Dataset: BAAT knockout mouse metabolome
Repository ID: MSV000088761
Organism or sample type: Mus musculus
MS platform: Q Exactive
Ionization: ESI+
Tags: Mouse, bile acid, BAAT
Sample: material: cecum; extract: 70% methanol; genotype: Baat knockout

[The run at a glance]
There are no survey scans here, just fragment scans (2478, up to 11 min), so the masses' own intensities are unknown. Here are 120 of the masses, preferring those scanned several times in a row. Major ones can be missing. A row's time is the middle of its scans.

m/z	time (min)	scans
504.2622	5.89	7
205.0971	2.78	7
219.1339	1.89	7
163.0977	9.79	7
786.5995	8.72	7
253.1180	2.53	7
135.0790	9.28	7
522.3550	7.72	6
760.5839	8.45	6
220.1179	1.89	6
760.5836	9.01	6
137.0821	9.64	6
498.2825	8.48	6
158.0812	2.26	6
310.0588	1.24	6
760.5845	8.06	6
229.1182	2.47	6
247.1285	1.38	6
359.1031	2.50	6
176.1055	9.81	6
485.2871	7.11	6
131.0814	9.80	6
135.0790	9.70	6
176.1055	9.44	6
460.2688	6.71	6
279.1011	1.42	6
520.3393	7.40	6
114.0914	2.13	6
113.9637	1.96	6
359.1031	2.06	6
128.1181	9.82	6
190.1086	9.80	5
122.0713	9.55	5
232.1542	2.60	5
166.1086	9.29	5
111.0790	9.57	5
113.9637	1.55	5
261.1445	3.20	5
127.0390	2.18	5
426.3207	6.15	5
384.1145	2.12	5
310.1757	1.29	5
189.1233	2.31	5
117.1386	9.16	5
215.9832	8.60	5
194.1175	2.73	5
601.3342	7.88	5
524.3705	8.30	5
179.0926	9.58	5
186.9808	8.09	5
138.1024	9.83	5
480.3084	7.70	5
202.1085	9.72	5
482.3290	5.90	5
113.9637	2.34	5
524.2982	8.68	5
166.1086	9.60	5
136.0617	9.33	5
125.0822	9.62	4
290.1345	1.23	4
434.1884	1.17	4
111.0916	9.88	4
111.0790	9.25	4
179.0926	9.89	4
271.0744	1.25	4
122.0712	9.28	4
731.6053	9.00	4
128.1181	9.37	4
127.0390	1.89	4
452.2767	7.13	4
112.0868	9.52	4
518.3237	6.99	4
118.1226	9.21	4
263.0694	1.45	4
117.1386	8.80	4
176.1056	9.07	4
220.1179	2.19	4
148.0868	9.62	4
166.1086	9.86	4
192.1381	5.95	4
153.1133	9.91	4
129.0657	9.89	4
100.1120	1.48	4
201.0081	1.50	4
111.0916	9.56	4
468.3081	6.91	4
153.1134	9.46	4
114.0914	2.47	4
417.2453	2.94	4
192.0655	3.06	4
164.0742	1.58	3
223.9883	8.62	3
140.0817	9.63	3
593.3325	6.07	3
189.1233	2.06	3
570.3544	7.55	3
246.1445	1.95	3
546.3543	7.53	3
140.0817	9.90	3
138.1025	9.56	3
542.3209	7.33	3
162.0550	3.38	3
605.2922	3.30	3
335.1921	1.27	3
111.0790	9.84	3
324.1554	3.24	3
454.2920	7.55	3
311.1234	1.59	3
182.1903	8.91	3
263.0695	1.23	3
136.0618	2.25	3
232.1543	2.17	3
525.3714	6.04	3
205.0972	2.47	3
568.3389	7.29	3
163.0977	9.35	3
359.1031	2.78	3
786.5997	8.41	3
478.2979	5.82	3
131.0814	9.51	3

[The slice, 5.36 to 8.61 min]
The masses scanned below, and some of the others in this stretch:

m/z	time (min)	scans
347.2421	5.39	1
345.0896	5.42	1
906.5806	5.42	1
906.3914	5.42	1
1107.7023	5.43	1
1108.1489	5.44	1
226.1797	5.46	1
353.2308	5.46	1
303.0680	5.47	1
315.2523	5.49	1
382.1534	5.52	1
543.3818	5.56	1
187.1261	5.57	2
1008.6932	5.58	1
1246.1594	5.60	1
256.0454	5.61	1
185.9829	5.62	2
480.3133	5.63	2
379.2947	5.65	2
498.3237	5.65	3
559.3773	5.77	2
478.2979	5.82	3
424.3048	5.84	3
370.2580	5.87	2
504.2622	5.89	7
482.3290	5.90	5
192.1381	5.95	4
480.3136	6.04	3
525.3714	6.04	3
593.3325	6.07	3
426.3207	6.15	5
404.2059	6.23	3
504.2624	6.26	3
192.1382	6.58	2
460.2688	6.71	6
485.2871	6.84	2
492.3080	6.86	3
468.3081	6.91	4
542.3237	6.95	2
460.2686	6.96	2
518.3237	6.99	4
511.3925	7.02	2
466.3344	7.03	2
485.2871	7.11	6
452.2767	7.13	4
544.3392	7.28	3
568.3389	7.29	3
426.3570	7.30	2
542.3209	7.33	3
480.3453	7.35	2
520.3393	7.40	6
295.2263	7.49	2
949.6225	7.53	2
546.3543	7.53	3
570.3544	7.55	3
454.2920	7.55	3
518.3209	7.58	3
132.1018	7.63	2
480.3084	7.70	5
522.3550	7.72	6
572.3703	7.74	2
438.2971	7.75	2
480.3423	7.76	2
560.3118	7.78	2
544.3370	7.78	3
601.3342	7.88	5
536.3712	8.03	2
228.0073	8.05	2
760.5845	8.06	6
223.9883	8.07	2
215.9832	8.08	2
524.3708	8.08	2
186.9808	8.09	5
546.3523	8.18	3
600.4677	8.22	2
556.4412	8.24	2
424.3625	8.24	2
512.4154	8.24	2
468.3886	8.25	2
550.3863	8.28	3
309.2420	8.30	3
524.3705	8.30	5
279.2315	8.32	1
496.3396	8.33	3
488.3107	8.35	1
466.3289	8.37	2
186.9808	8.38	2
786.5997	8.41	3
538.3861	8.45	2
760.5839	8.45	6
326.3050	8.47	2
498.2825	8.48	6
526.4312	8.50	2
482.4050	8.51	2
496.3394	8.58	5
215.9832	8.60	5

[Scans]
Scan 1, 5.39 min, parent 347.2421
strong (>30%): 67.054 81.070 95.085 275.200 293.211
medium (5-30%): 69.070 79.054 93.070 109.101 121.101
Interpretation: Ion C18H35O6+, likely [M+H]+ of C18H34O6; structure open.
Peak assignments: 67.054: C5H7+; 69.070: C5H9+; 79.054: C6H7+; 81.070: C6H9+; 93.070: C7H9+; 95.085: C7H11+; 109.101: C8H13+; 121.101: C9H13+; 275.200: C18H27O2+; 293.211: C18H29O3+ (loss of 3 H2O)

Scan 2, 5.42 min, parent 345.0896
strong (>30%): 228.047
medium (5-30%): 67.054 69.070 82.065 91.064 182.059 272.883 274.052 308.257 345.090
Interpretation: Ion C17H17N2O4S+, likely [M+H]+ of C17H16N2O4S; structure open. A better scan would help confirm this.
Peak assignments: 67.054: C5H7+; 69.070: C5H9+; 82.065: C5H8N+; 182.059: C12H8NO+; 228.047: C13H10NOS+; 274.052: C14H12NO3S+ (loss of C3H5NO); 345.090: C17H17N2O4S+ (precursor)

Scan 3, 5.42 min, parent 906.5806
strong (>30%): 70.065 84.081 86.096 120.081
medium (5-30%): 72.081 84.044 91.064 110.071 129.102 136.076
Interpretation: Low-mass fragments fit 136.076 C8H10NO+, 129.102 C6H13N2O+, 120.081 C8H10N+, 110.071 C5H8N3+, 86.096 C5H12N+, 84.081 C5H10N+, 84.044 C4H6NO+, 72.081 C4H10N+, 70.065 C4H8N+. No formula scored well. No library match.

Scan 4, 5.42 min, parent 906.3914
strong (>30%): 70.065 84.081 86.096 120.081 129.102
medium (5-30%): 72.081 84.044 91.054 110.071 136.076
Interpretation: Low-mass fragments fit 136.076 C8H10NO+, 129.102 C6H13N2O+, 120.081 C8H10N+, 110.071 C5H8N3+, 91.054 C7H7+, 86.096 C5H12N+, 84.081 C5H10N+, 84.044 C4H6NO+, 72.081 C4H10N+, 70.065 C4H8N+. No formula scored well. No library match.

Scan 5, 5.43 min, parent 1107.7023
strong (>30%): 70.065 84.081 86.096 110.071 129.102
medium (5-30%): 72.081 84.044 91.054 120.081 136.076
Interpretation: Low-mass fragments fit 136.076 C8H10NO+, 129.102 C6H13N2O+, 120.081 C8H10N+, 110.071 C5H8N3+, 91.054 C7H7+, 86.096 C5H12N+, 84.081 C5H10N+, 84.044 C4H6NO+, 72.081 C4H10N+, 70.065 C4H8N+. No formula scored well. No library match.

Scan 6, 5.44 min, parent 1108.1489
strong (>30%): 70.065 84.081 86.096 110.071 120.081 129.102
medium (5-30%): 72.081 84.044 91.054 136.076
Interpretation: Low-mass fragments fit 136.076 C8H10NO+, 129.102 C6H13N2O+, 120.081 C8H10N+, 110.071 C5H8N3+, 91.054 C7H7+, 86.096 C5H12N+, 84.081 C5H10N+, 84.044 C4H6NO+, 72.081 C4H10N+, 70.065 C4H8N+. No formula scored well. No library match.

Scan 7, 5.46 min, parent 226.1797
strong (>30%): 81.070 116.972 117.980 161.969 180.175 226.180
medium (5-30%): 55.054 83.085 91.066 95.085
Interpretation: Ion formula probably C13H24NO2+.
Chance of each structure for C13H25NO3 [M+H-H2O]+: 13-amino-13-oxotridecanoic acid, NC(=O)CCCCCCCCCCCC(=O)O (in silico) (0.11); none of these (0.89)
Peak assignments: 55.054: C4H7+; 81.070: C6H9+; 83.085: C6H11+; 95.085: C7H11+; 180.175: C12H22N+ (loss of CH2O2); 226.180: C13H24NO2+ (precursor)

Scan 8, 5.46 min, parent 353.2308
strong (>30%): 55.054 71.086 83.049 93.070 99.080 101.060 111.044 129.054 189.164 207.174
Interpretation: Tentatively PGI2, CCCCCC(O)C=CC1C(O)CC2OC(=CCCCC(=O)O)CC21 or a related isomer (C20H32O5, [M+H]+).
Peak assignments: 55.054: C4H7+; 71.086: C5H11+; 83.049: C5H7O+; 93.070: C7H9+; 99.080: C6H11O+; 101.060: C5H9O2+; 111.044: C6H7O2+; 129.054: C6H9O3+; 189.164: C14H21+; 207.174: C14H23O+

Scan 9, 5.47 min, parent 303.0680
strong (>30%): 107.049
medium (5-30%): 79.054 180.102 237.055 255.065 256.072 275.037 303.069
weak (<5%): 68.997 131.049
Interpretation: Neutral losses: CH4S to 255.065. Tentative formulas, best first: C16H15O4S+, score 0.65. Top candidate: [M+H]+ of C16H14O4S. If C16H15O4S+: assigned ions: 275.037 C14H11O4S+, 255.065 C15H11O4+, 237.055 C15H9O3+, 131.049 C9H7O+, 107.049 C7H7O+, 79.054 C6H7+, 68.997 C3HO2+. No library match.

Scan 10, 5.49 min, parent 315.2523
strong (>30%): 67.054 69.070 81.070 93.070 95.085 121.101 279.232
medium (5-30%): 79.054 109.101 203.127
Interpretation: Tentatively the lipid FA 18:1;O2 (C18H34O4, [M+H]+).
Peak assignments: 67.054: C5H7+; 69.070: C5H9+; 79.054: C6H7+; 81.070: C6H9+; 93.070: C7H9+; 95.085: C7H11+; 109.101: C8H13+; 121.101: C9H13+; 203.127: C10H19O4+; 279.232: C18H31O2+ (loss of 2 H2O)

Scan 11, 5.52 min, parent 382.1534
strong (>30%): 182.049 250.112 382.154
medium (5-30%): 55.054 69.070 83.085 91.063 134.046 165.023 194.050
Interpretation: [M+H]+ of C16H23N5O4S, probably CSc1nc(NCC=C(C)C)c2ncn(C3OC(CO)C(O)C3O)c2n1. Likely class: Purine nucleosides.
Chance of each structure for C16H23N5O4S [M+H]+: CSc1nc(NCC=C(C)C)c2ncn(C3OC(CO)C(O)C3O)c2n1 (0.77); none of these (0.23)
Peak assignments: 55.054: C4H7+ (*C=C(C)C); 69.070: C5H9+ (*CC=C(C)C); 83.085: C6H11+; 134.046: C5H4N5+; 165.023: C6H5N4S+; 182.049: C6H8N5S+; 194.050: C7H8N5S+; 250.112: C11H16N5S+ (*n1cnc2c(NCC=C(C)C)nc(SC)nc21); 382.154: C16H24N5O4S+ (precursor)

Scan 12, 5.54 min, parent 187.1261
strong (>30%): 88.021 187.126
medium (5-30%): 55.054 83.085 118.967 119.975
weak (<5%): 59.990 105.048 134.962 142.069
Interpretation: [M+H]+ of C9H18N2S, probably 3-cyclohexyl-1,1-dimethylthiourea, CN(C)C(=S)NC1CCCCC1.
Chance of each structure for C9H18N2S [M+H]+: 3-cyclohexyl-1,1-dimethylthiourea, CN(C)C(=S)NC1CCCCC1 (0.74); none of these (0.26)
Peak assignments: 55.054: C4H7+; 83.085: C6H11+ (*C1CCCCC1); 88.021: C3H6NS+ (loss of C6H13N); 187.126: C9H19N2S+ (precursor)

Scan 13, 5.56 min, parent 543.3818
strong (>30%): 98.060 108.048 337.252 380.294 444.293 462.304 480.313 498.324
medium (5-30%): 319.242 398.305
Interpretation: Ion C29H55N2O5S+, likely [M+NH4]+ of C29H51NO5S; structure open. Likely class: Steroids and steroid derivatives.
Peak assignments: 98.060: C5H8NO+; 108.048: C3H10NOS+; 319.242: C16H35N2O2S+; 337.252: C16H37N2O3S+; 380.294: C26H38NO+; 398.305: C26H40NO2+; 444.293: C27H42NO2S+; 462.304: C27H44NO3S+; 480.313: C27H46NO4S+; 498.324: C27H48NO5S+ (loss of C2H7N)

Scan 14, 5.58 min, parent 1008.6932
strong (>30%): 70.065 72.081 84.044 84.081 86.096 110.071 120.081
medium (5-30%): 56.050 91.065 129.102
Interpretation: Low-mass fragments fit 129.102 C6H13N2O+, 120.081 C8H10N+, 110.071 C5H8N3+, 86.096 C5H12N+, 84.081 C5H10N+, 84.044 C4H6NO+, 72.081 C4H10N+, 70.065 C4H8N+, 56.050 C3H6N+. No formula scored well. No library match.

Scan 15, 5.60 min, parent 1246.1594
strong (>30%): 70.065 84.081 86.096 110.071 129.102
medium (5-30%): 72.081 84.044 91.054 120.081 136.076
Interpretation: Low-mass fragments fit 136.076 C8H10NO+, 129.102 C6H13N2O+, 120.081 C8H10N+, 110.071 C5H8N3+, 91.054 C7H7+, 86.096 C5H12N+, 84.081 C5H10N+, 84.044 C4H6NO+, 72.081 C4H10N+, 70.065 C4H8N+. No formula scored well. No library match.

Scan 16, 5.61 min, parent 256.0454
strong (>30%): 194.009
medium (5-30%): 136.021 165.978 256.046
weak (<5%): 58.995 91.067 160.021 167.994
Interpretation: [M+H]+ of C11H13NO2S2, probably 2-[2-(1,3-benzothiazol-2-ylsulfanyl)ethoxy]ethanol, OCCOCCSc1nc2ccccc2s1.
Chance of each structure for C11H13NO2S2 [M+H]+: 2-[2-(1,3-benzothiazol-2-ylsulfanyl)ethoxy]ethanol, OCCOCCSc1nc2ccccc2s1 (0.79); none of these (0.21)
Peak assignments: 136.021: C7H6NS+ (*c1nc2ccccc2s1); 165.978: C7H4NS2+ (*Sc1nc2ccccc2s1); 167.994: C7H6NS2+ (*Sc1nc2ccccc2s1); 194.009: C9H8NS2+ (*CCSc1nc2ccccc2s1); 256.046: C11H14NO2S2+ (precursor)

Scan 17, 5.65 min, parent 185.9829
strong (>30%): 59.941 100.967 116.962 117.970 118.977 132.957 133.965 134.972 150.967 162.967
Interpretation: Likely inorganic or metal-containing ion.

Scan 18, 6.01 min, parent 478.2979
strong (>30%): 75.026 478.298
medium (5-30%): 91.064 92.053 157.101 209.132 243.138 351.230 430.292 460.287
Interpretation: Ion C27H44NO4S+, likely [M+H]+ of C27H43NO4S; structure open.
Chance of each structure for C27H43NO4S [M+H]+: CSCCNC(=O)CCC(C)C1CCC2C3C(=O)CC4CC(O)CCC4(C)C3CC(=O)C12C (in silico) (0.14); none of these (0.86)
Peak assignments: 75.026: C3H7S+; 92.053: C3H10NS+; 157.101: C12H13+; 209.132: C16H17+; 243.138: C16H19O2+; 460.287: C27H42NO3S+ (loss of H2O); 478.298: C27H44NO4S+ (precursor)

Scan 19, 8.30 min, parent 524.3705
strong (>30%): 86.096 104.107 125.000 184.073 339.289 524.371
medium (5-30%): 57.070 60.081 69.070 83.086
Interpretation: lysophosphatidylcholine; LPC 18:0; C26H54NO7P; [M+H]+.
Peak assignments: 57.070: C4H9+; 60.081: C3H10N+; 69.070: C5H9+; 83.086: C6H11+; 86.096: C5H12N+; 104.107: C5H14NO+; 125.000: C2H6O4P+; 184.073: C5H15NO4P+; 339.289: C21H39O3+; 524.371: C26H55NO7P+ (precursor)

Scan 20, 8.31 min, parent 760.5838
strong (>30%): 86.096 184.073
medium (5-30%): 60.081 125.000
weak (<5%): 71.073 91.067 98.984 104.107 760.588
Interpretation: Fragments are those of a phosphatidylcholine. Mass fits PC 34:1, C42H82NO8P, as [M+H]+.
Peak assignments: 60.081: C3H10N+; 86.096: C5H12N+; 125.000: C2H6O4P+; 184.073: C5H15NO4P+; 760.588: C42H83NO8P+ (precursor)

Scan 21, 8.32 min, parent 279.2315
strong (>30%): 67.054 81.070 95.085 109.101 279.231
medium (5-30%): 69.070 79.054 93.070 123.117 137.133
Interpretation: The ion is C18H31O2+.
Peak assignments: 67.054: C5H7+; 69.070: C5H9+; 79.054: C6H7+; 81.070: C6H9+; 93.070: C7H9+; 95.085: C7H11+; 109.101: C8H13+; 123.117: C9H15+; 137.133: C10H17+; 279.231: C18H31O2+ (precursor)

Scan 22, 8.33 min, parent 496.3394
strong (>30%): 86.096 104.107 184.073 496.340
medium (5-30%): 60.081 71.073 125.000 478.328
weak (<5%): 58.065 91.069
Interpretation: [M+H]+ of LPC 16:0, C24H50NO7P (rule-based lipid annotation).
Peak assignments: 58.065: C3H8N+; 60.081: C3H10N+; 86.096: C5H12N+; 104.107: C5H14NO+; 125.000: C2H6O4P+; 184.073: C5H15NO4P+; 478.328: C24H49NO6P+ (loss of H2O); 496.340: C24H51NO7P+ (precursor)

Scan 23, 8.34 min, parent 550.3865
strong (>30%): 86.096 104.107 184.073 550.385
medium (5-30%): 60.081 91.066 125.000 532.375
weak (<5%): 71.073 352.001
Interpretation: lysophosphatidylcholine; LPC 20:1; C28H56NO7P; [M+H]+. The chain is known only by its carbons and double bonds.
Peak assignments: 60.081: C3H10N+; 86.096: C5H12N+; 104.107: C5H14NO+; 125.000: C2H6O4P+; 184.073: C5H15NO4P+; 532.375: C28H55NO6P+ (loss of H2O); 550.385: C28H57NO7P+ (precursor)

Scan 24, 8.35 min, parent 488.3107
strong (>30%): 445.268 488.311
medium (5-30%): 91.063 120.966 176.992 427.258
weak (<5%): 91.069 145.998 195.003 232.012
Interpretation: Probably LPE O-18:1, C23H48NO6P, as [M+Na]+.
Peak assignments: 145.998: C2H6NNaO3P+; 176.992: C3H7NaO5P+; 427.258: C21H41NaO5P+ (loss of C2H7NO); 445.268: C21H43NaO6P+ (loss of C2H5N); 488.311: C23H48NNaO6P+ (precursor)

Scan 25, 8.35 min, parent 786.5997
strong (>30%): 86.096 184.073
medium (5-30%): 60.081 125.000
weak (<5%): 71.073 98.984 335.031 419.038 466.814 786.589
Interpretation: [M+H]+ of PC 36:2, C44H84NO8P (rule-based lipid annotation).
Peak assignments: 60.081: C3H10N+; 86.096: C5H12N+; 125.000: C2H6O4P+; 184.073: C5H15NO4P+

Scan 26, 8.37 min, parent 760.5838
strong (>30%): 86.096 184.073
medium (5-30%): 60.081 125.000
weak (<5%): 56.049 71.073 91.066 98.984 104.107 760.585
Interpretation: Lipid: PC 34:1 (C42H82NO8P, [M+H]+).
Peak assignments: 60.081: C3H10N+; 86.096: C5H12N+; 125.000: C2H6O4P+; 184.073: C5H15NO4P+; 760.585: C42H83NO8P+ (precursor)

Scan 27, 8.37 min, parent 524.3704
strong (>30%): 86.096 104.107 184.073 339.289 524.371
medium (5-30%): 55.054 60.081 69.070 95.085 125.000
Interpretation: LPC 18:0, C26H54NO7P, [M+H]+; lysophosphatidylcholine by its class-specific fragments. Branching and the place of the chain on the backbone are not determined.
Peak assignments: 55.054: C4H7+; 60.081: C3H10N+; 69.070: C5H9+; 86.096: C5H12N+; 95.085: C7H11+; 104.107: C5H14NO+; 125.000: C2H6O4P+; 184.073: C5H15NO4P+; 339.289: C21H39O3+; 524.371: C26H55NO7P+ (precursor)

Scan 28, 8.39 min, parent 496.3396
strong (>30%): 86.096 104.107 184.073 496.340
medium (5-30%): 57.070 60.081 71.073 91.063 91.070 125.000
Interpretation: [M+H]+ of LPC 16:0, C24H50NO7P (rule-based lipid annotation).
Peak assignments: 57.070: C4H9+; 60.081: C3H10N+; 86.096: C5H12N+; 104.107: C5H14NO+; 125.000: C2H6O4P+; 184.073: C5H15NO4P+; 496.340: C24H51NO7P+ (precursor)

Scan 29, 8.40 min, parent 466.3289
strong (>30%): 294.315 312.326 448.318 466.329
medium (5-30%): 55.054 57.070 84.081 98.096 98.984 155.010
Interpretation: Appears at about the same time as scan 24, and together they fit one molecule, C23H48NO6P, as [M+Na]+ there and [M+H]+ here. That would make the ion C23H49NO6P+.
Peak assignments: 55.054: C4H7+; 57.070: C4H9+; 84.081: C5H10N+; 98.096: C6H12N+; 98.984: H4O4P+; 155.010: C3H8O5P+; 294.315: C20H40N+; 312.326: C20H42NO+; 448.318: C23H47NO5P+ (loss of H2O); 466.329: C23H49NO6P+ (precursor)

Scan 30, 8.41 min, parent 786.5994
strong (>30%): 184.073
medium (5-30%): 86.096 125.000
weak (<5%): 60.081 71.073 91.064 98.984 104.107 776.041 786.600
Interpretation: Lipid: PC 36:2 (C44H84NO8P, [M+H]+).
Peak assignments: 60.081: C3H10N+; 86.096: C5H12N+; 125.000: C2H6O4P+; 184.073: C5H15NO4P+; 786.600: C44H85NO8P+ (precursor)

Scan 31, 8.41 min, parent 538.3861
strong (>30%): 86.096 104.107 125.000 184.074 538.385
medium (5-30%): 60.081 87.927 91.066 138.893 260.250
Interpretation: Lipid: LPC 19:0 (C27H56NO7P, [M+H]+).
Peak assignments: 60.081: C3H10N+; 86.096: C5H12N+; 104.107: C5H14NO+; 125.000: C2H6O4P+; 184.074: C5H15NO4P+; 538.385: C27H57NO7P+ (precursor)

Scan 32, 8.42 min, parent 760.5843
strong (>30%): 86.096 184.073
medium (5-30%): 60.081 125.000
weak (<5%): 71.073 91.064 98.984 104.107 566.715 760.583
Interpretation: Fragments are those of a phosphatidylcholine. Mass fits PC 34:1, C42H82NO8P, as [M+H]+. Only the total of carbons and double bonds is known.
Peak assignments: 60.081: C3H10N+; 86.096: C5H12N+; 125.000: C2H6O4P+; 184.073: C5H15NO4P+; 760.583: C42H83NO8P+ (precursor)

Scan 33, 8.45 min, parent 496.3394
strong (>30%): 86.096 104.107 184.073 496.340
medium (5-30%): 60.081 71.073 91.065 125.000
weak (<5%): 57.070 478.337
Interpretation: LPC 16:0, C24H50NO7P, [M+H]+; lysophosphatidylcholine by its class-specific fragments.
Peak assignments: 57.070: C4H9+; 60.081: C3H10N+; 86.096: C5H12N+; 104.107: C5H14NO+; 125.000: C2H6O4P+; 184.073: C5H15NO4P+; 496.340: C24H51NO7P+ (precursor)

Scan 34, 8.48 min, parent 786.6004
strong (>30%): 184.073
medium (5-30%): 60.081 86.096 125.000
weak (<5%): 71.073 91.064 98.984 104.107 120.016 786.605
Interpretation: Fragments are those of a phosphatidylcholine. Mass fits PC 36:2, C44H84NO8P, as [M+H]+.
Peak assignments: 60.081: C3H10N+; 86.096: C5H12N+; 125.000: C2H6O4P+; 184.073: C5H15NO4P+; 786.605: C44H85NO8P+ (precursor)

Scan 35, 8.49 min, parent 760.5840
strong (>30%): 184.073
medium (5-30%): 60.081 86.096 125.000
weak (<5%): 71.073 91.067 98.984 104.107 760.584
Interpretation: Fragments are those of a phosphatidylcholine. Mass fits PC 34:1, C42H82NO8P, as [M+H]+.
Peak assignments: 60.081: C3H10N+; 86.096: C5H12N+; 125.000: C2H6O4P+; 184.073: C5H15NO4P+; 760.584: C42H83NO8P+ (precursor)

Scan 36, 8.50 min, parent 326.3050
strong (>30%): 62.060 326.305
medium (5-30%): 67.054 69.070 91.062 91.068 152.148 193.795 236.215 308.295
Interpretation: Level 3: NAE 18:1 | C20H39NO2 | [M+H]+.
Peak assignments: 62.060: C2H8NO+; 67.054: C5H7+; 69.070: C5H9+; 308.295: C20H38NO+ (loss of H2O); 326.305: C20H40NO2+ (precursor)

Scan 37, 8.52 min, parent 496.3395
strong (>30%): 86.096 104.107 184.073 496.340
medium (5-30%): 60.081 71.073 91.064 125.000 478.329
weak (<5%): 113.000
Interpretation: Lipid: LPC 16:0 (C24H50NO7P, [M+H]+).
Peak assignments: 60.081: C3H10N+; 86.096: C5H12N+; 104.107: C5H14NO+; 113.000: CH6O4P+; 125.000: C2H6O4P+; 184.073: C5H15NO4P+; 478.329: C24H49NO6P+ (loss of H2O); 496.340: C24H51NO7P+ (precursor)

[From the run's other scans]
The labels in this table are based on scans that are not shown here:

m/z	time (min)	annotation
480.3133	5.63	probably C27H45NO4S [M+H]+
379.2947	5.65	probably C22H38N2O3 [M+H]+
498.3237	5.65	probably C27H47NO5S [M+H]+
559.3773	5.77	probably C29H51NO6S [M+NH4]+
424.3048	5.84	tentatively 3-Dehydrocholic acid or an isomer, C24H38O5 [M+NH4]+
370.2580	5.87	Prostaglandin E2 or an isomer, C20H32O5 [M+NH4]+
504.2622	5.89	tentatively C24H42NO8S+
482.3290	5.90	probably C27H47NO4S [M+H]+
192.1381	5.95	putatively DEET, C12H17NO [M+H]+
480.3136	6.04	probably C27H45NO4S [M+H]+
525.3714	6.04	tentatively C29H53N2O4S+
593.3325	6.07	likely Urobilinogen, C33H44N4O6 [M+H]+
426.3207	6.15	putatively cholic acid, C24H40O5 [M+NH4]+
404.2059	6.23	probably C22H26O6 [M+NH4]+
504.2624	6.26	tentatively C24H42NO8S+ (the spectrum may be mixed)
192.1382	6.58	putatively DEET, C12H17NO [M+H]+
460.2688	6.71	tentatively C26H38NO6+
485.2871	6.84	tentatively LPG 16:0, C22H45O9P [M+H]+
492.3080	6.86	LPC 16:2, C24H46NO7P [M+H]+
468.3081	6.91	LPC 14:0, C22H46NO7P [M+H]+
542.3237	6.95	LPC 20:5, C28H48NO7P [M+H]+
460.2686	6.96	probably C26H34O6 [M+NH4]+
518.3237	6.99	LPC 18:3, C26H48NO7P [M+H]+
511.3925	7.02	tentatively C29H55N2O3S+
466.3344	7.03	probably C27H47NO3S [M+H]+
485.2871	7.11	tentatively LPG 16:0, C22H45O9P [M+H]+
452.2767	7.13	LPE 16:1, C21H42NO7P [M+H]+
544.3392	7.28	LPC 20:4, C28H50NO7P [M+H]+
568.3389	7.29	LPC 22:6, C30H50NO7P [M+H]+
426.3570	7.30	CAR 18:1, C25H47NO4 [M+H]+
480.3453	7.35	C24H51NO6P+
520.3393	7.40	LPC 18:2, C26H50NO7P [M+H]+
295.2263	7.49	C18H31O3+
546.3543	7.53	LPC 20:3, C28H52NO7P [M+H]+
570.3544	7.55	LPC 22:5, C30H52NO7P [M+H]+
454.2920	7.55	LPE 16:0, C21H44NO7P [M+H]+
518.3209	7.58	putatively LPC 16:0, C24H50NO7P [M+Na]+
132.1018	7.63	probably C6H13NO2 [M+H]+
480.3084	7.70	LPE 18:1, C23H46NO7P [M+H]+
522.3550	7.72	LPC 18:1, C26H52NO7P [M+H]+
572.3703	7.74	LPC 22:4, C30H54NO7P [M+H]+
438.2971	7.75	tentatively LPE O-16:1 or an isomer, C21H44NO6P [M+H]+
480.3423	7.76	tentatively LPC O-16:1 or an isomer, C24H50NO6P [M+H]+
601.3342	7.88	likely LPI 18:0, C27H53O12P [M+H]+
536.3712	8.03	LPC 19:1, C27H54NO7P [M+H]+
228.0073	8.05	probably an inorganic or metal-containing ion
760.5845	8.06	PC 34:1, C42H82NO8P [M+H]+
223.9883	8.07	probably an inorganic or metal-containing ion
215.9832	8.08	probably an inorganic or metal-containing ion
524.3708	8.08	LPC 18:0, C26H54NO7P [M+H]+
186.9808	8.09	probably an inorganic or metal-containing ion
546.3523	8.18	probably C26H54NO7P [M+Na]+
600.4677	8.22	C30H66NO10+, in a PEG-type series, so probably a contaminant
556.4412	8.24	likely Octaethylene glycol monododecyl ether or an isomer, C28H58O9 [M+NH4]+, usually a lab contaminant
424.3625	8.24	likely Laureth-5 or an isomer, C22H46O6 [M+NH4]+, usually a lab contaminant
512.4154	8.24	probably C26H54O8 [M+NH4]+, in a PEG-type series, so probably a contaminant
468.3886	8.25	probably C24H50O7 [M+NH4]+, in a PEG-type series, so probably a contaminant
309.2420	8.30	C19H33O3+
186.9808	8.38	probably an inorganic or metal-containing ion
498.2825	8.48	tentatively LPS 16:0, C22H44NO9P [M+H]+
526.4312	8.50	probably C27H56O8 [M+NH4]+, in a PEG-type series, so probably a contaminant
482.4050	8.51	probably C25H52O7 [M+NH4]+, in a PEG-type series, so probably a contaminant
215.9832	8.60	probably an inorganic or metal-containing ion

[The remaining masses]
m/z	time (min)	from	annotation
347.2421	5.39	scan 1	probably C18H34O6 [M+H]+
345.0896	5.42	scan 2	probably C17H16N2O4S [M+H]+
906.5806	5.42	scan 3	unknown
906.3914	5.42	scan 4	unknown
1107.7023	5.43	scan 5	unknown
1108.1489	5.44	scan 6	unknown
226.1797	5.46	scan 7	tentatively C13H24NO2+
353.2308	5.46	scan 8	tentatively PGI2 or an isomer, C20H32O5 [M+H]+
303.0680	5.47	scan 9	unknown
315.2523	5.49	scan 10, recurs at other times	tentatively FA 18:1;O2, C18H34O4 [M+H]+ (perhaps background, or a peak's tail)
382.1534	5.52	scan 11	likely CSc1nc(NCC=C(C)C)c2ncn(C3OC(CO)C(O)C3O)c2n1, C16H23N5O4S [M+H]+
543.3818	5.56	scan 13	probably C29H51NO5S [M+NH4]+
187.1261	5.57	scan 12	likely 3-cyclohexyl-1,1-dimethylthiourea, C9H18N2S [M+H]+
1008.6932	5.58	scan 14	unknown
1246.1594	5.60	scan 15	unknown
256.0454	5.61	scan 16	likely 2-[2-(1,3-benzothiazol-2-ylsulfanyl)ethoxy]ethanol, C11H13NO2S2 [M+H]+, usually a lab contaminant
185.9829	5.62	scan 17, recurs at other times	probably an inorganic or metal-containing ion (perhaps background, or a peak's tail)
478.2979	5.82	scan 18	probably C27H43NO4S [M+H]+
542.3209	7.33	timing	probably [M+Na]+ of the molecule that gives 520.3393 (LPC 18:2)
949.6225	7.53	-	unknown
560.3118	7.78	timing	probably [M+K]+ of the molecule that gives 522.3550 (LPC 18:1)
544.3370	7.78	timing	probably [M+Na]+ of the molecule that gives 522.3550 (LPC 18:1)
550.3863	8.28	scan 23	LPC 20:1, C28H56NO7P [M+H]+
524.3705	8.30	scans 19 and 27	LPC 18:0, C26H54NO7P [M+H]+
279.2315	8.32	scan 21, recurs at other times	C18H31O2+ (perhaps background, or a peak's tail)
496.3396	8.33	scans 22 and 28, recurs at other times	LPC 16:0, C24H50NO7P [M+H]+ (perhaps background, or a peak's tail)
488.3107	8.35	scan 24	likely LPE O-18:1, C23H48NO6P [M+Na]+
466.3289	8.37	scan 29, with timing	probably [M+H]+ of the molecule that gives 488.3107 (likely LPE O-18:1)
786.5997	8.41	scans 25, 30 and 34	PC 36:2, C44H84NO8P [M+H]+
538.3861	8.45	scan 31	LPC 19:0, C27H56NO7P [M+H]+
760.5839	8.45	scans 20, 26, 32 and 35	PC 34:1, C42H82NO8P [M+H]+
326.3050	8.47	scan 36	NAE 18:1, C20H39NO2 [M+H]+
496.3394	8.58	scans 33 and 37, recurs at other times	LPC 16:0, C24H50NO7P [M+H]+ (perhaps background, or a peak's tail)

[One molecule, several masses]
- At 7.40 min, 2 masses probably come from one molecule, LPC 18:2 (C26H50NO7P): 520.3393 [M+H]+ and 542.3209 [M+Na]+.
- At 7.72 min, 3 masses probably come from one molecule, LPC 18:1 (C26H52NO7P): 522.3550 [M+H]+, 544.3370 [M+Na]+ and 560.3118 [M+K]+.
- At 8.35 min, 2 masses probably come from one molecule, likely LPE O-18:1 (C23H48NO6P): 488.3107 [M+Na]+ and 466.3289 [M+H]+.